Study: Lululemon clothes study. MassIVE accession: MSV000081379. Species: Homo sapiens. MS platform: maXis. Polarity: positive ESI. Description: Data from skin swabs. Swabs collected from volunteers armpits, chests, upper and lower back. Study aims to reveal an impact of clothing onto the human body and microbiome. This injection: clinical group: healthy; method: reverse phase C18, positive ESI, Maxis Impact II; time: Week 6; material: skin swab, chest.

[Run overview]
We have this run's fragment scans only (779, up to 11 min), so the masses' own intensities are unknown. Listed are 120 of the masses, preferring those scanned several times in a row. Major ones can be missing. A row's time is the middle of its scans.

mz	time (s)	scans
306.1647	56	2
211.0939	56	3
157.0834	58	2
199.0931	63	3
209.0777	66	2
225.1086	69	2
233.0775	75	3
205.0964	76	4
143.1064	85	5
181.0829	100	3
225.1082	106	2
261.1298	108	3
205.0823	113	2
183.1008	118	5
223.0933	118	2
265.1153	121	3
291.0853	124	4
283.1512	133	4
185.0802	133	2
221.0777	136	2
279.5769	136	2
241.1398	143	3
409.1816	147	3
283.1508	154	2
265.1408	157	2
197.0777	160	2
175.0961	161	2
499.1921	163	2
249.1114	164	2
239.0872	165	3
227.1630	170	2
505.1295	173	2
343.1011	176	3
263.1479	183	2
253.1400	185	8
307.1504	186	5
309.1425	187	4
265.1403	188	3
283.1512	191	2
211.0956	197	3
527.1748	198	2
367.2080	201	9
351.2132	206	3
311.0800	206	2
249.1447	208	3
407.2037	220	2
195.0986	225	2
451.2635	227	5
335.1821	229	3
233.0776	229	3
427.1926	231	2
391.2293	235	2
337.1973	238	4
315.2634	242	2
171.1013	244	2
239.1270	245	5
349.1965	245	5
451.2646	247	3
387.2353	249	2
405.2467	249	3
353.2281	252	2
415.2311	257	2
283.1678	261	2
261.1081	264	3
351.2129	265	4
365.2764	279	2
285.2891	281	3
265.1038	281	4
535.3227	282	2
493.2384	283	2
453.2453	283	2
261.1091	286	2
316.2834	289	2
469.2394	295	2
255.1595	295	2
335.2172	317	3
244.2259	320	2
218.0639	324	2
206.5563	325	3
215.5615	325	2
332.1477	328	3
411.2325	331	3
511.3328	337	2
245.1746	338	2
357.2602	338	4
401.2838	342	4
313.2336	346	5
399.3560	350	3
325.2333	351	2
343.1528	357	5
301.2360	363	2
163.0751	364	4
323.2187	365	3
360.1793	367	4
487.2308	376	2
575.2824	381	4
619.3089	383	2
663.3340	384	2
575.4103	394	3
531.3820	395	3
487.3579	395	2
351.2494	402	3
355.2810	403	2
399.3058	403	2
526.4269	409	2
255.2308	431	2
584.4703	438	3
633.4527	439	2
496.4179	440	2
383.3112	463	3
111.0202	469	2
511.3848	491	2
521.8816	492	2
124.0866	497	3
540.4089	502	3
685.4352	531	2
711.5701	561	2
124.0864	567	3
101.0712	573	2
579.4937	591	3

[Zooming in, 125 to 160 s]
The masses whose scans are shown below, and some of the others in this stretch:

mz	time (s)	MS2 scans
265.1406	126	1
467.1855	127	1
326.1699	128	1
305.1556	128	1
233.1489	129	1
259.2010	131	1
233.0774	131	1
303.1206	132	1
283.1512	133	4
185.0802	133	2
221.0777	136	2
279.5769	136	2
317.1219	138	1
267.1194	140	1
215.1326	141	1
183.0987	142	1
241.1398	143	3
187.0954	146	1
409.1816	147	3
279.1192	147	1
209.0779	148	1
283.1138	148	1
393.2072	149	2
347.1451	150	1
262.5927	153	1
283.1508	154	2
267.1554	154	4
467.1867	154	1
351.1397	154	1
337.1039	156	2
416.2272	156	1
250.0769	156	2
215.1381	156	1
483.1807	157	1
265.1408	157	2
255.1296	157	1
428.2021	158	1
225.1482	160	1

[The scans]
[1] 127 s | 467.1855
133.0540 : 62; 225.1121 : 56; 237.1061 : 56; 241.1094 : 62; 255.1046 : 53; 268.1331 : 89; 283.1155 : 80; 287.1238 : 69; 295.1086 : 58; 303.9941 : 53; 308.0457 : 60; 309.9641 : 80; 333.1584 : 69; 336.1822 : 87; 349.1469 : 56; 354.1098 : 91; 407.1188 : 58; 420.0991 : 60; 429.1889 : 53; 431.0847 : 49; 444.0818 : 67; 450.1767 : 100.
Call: Neutral losses: C6H12O6 to 287.1238.

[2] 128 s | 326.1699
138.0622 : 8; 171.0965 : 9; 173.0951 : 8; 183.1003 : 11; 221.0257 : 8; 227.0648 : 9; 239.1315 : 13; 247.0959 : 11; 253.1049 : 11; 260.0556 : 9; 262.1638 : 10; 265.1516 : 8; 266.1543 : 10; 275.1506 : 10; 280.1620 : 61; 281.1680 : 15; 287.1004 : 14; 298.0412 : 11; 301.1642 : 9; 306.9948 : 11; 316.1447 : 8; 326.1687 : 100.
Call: Best ion formula, uncertain: C15H24N3O5+. This scan alone may not settle the call.

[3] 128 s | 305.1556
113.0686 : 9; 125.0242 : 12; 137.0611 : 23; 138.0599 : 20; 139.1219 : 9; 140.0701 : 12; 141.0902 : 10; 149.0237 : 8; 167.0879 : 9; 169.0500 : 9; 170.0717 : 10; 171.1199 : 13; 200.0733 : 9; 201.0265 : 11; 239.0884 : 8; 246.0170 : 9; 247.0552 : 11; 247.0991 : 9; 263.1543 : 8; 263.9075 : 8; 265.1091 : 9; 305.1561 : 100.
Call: Best ion formula, uncertain: C12H26NaO7+. Another ion of the same compound would help confirm this.

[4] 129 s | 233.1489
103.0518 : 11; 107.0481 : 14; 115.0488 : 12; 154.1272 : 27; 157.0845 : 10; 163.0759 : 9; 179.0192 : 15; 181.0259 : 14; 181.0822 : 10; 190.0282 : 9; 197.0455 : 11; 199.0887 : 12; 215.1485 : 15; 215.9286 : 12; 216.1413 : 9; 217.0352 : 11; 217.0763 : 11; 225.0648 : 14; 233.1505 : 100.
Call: Best ion formula, uncertain: C10H21N2O4+. Another ion of the same compound would help confirm this.

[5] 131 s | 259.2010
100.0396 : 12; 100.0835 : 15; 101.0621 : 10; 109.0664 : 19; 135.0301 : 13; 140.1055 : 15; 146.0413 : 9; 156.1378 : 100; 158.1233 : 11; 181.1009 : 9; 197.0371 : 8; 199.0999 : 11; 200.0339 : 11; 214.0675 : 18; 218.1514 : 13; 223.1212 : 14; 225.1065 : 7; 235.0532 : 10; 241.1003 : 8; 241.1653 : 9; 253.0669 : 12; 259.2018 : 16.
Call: C13H27N2O3+; most likely C13H26N2O3 as [M+H]+. No structure assigned. This scan alone may not settle the call.

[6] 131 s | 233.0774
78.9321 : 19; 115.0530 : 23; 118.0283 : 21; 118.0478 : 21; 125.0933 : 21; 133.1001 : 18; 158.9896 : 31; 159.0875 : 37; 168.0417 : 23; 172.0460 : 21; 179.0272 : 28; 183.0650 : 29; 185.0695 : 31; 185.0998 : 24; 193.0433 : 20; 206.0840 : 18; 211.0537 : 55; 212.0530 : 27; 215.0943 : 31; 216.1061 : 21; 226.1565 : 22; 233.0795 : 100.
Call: Best ion formula, uncertain: C11H14NaO4+. Another ion of the same compound would help confirm this. Much of the strong signal is not assigned to this ion.

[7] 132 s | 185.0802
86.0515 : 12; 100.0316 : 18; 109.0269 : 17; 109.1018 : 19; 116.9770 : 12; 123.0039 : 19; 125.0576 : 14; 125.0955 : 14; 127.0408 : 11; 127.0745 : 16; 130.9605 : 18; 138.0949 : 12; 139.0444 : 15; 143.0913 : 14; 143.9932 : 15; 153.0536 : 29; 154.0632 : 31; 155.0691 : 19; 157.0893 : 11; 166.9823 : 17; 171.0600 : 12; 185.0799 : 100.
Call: Neutral losses: CH2O to 155.0691, CH4O to 153.0536. C9H13O4+; most likely C9H12O4 as [M+H]+. No structure assigned.

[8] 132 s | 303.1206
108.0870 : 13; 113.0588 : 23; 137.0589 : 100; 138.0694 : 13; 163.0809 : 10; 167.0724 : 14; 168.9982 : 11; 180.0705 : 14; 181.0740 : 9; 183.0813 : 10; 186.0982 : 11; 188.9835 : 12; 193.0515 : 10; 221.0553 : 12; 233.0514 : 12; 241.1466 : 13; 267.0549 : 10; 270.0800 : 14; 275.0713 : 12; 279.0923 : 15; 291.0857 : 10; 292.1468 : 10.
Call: Best ion formula, uncertain: C17H19O5+. This scan alone may not settle the call.

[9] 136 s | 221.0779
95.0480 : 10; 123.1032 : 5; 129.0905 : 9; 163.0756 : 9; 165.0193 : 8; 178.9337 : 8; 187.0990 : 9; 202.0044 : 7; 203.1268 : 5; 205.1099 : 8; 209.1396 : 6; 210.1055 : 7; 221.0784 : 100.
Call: Best ion formula, uncertain: C10H14NaO4+.

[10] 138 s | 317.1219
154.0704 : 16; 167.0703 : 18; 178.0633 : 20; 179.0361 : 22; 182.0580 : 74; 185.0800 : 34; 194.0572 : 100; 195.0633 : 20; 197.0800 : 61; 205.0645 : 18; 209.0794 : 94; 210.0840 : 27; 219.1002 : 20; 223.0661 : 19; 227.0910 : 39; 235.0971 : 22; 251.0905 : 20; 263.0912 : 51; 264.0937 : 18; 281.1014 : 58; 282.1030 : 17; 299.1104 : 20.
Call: Neutral losses: H2O to 299.1104, 2 H2O to 281.1014, 3 H2O to 263.0912, C5H8O4 to 185.0800. Best ion formula, uncertain: C14H21O8+.

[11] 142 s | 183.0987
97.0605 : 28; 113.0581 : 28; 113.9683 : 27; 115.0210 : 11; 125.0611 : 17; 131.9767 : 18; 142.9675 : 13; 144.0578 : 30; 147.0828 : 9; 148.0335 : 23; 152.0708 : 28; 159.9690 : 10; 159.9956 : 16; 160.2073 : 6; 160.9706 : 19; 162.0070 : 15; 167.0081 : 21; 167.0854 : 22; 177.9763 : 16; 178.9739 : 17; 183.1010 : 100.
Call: Best ion formula, uncertain: C6H11N6O+. This spectrum alone may not be enough to confirm it. Much of the strong signal is not assigned to this ion.

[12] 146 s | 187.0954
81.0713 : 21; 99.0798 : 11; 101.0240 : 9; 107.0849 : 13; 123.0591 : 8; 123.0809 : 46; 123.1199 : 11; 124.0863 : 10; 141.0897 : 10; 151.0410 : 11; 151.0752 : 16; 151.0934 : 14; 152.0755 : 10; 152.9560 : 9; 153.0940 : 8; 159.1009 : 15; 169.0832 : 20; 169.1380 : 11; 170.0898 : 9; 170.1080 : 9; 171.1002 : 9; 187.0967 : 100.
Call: Neutral losses: CO to 159.1009, 2 H2O to 151.0752, CH2O2 to 141.0897, CH2O2 + H2O to 123.0809. C9H15O4+; most likely C9H14O4 as [M+H]+. No structure assigned.

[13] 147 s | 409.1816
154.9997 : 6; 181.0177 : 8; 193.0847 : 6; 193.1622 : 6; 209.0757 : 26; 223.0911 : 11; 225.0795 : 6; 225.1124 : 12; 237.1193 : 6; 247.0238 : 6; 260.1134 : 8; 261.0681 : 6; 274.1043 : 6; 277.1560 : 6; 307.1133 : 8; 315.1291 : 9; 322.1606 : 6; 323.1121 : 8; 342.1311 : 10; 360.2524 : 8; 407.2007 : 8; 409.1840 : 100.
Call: Best ion formula, uncertain: C19H30NaO8+. Another ion of the same compound would help confirm this.

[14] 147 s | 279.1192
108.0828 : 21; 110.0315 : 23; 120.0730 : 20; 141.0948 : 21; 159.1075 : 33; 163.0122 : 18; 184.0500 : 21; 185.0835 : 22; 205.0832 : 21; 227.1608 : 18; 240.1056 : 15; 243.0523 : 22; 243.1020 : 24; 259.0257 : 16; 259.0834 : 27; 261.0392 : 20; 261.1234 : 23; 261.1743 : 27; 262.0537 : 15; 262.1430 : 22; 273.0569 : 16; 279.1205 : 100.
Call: Best ion formula, uncertain: C13H20NaO5+. Another ion of the same compound would help confirm this. Much of the strong signal is not assigned to this ion.

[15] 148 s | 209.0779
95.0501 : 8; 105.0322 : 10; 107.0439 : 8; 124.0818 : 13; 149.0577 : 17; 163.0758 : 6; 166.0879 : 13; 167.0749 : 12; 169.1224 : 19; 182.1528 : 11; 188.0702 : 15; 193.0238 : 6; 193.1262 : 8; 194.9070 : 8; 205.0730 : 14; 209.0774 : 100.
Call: Elutes with scan 12, and together they fit one molecule, C9H14O4, as [M+H]+ there and [M+Na]+ here. The ion is then C9H14NaO4+.

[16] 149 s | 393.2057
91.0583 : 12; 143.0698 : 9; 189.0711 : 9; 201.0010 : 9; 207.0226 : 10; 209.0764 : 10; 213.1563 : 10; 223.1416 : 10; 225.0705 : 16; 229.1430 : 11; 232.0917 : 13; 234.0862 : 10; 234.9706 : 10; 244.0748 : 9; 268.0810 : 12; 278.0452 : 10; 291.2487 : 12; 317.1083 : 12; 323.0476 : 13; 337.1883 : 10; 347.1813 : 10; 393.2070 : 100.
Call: The ion is C16H34NaO9+. Another ion of the same compound would help confirm this.

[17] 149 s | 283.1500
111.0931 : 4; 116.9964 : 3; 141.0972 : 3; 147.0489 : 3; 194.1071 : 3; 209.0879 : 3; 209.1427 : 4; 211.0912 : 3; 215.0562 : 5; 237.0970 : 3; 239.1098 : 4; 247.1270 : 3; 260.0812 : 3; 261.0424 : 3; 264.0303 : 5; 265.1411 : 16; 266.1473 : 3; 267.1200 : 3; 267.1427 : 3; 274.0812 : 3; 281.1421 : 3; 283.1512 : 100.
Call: Neutral losses: H2O to 265.1411, 2 H2O to 247.1270. Low-mass fragments fit 111.0931 C6H11N2+.

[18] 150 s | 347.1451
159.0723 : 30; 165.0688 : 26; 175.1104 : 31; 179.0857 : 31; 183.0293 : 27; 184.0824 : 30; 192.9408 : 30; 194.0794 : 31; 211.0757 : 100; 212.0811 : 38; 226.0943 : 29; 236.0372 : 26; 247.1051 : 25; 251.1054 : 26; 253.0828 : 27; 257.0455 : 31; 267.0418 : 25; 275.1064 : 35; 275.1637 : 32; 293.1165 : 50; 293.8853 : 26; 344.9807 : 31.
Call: Neutral losses: 3 H2O to 293.1165. Best ion formula, uncertain: C19H23O6+. This scan alone may not settle the call. Much of the strong signal is not assigned to this ion.

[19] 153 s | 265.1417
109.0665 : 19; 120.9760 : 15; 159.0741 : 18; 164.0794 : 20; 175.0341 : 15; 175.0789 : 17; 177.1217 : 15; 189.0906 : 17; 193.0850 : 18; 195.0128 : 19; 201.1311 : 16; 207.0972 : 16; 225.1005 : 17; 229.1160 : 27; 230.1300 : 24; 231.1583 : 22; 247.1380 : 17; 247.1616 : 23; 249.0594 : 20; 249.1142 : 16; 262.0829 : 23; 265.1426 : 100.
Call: Best ion formula, uncertain: C15H21O4+. This scan alone may not settle the call. Much of the strong signal is not assigned to this ion.

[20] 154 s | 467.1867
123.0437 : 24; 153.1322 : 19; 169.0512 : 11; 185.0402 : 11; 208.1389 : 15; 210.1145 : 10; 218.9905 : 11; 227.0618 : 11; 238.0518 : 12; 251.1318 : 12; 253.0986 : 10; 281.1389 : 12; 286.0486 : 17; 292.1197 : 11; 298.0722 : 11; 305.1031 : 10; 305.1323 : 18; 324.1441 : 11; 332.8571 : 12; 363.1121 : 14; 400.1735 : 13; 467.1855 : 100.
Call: Neutral losses: C6H10O5 to 305.1323. Best ion formula, uncertain: C21H32NaO10+. Another ion of the same compound would help confirm this.

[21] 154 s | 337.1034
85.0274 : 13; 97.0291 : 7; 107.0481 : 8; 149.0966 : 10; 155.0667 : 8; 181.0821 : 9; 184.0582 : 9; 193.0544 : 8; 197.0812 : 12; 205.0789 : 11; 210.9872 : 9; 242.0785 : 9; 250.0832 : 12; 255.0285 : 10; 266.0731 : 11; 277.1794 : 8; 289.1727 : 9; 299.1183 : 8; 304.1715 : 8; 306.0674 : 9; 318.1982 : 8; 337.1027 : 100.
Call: Best ion formula, uncertain: C18H18NaO5+. Another ion of the same compound would help confirm this.

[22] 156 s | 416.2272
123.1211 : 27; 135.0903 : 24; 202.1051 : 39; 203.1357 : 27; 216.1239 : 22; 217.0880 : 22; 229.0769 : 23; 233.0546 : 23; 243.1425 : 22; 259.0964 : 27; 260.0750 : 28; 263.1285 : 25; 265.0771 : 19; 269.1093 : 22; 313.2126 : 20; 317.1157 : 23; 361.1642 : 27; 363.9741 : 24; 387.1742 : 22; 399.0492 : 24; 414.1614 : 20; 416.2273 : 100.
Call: The ion is C20H34NO8+. This scan alone may not settle the call.

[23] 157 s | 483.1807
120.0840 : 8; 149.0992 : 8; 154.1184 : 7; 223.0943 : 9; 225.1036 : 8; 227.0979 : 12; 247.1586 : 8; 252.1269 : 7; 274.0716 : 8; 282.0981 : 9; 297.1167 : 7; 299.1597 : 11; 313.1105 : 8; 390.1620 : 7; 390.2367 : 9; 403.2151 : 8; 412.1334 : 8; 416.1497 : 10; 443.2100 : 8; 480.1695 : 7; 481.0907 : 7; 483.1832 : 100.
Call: Best ion formula, uncertain: C21H32NaO11+. Another ion of the same compound would help confirm this.

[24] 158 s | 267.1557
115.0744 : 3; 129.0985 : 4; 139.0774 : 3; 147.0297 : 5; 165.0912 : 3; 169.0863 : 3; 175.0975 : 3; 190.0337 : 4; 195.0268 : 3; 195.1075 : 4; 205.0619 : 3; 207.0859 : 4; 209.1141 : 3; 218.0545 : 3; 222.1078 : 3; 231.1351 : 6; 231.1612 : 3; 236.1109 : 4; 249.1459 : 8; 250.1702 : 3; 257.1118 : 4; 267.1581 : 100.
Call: Neutral losses: H2O to 249.1459, 2 H2O to 231.1351. Best ion formula, uncertain: C15H23O4+. This scan alone may not settle the call.

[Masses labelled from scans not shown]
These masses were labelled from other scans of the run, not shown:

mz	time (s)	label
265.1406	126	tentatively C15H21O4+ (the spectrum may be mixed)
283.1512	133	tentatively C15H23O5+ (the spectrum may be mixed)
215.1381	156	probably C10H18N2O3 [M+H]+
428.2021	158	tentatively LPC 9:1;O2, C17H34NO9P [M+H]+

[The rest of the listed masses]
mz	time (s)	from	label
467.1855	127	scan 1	unlabelled
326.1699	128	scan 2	tentatively C15H24N3O5+
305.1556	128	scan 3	tentatively C12H26NaO7+
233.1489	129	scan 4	tentatively C10H21N2O4+
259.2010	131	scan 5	probably C13H26N2O3 [M+H]+
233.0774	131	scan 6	tentatively C11H14NaO4+ (the spectrum may be mixed)
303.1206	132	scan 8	tentatively C17H19O5+
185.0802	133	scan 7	probably C9H12O4 [M+H]+
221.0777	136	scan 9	tentatively C10H14NaO4+
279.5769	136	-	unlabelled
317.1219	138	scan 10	tentatively C14H21O8+
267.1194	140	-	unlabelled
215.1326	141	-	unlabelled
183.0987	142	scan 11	tentatively C6H11N6O+ (the spectrum may be mixed)
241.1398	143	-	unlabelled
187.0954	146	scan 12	probably C9H14O4 [M+H]+
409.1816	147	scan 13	tentatively C19H30NaO8+
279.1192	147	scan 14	tentatively C13H20NaO5+ (the spectrum may be mixed)
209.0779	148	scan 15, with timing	probably [M+Na]+ of the molecule that gives 187.0954 (C9H14O4)
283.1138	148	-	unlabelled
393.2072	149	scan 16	probably C16H34NaO9+
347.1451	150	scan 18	tentatively C19H23O6+ (the spectrum may be mixed)
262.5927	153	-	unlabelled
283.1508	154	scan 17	unlabelled
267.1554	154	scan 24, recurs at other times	tentatively C15H23O4+ (perhaps background, or a peak's tail)
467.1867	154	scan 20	tentatively C21H32NaO10+
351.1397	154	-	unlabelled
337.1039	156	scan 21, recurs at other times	tentatively C18H18NaO5+ (perhaps background, or a peak's tail)
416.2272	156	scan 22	probably C20H34NO8+
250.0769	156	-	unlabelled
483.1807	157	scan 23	tentatively C21H32NaO11+
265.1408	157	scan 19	tentatively C15H21O4+ (the spectrum may be mixed)
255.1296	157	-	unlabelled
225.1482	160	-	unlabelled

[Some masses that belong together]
- At 146 s, 2 masses probably come from one molecule, C9H14O4: 187.0954 [M+H]+ and 209.0779 [M+Na]+.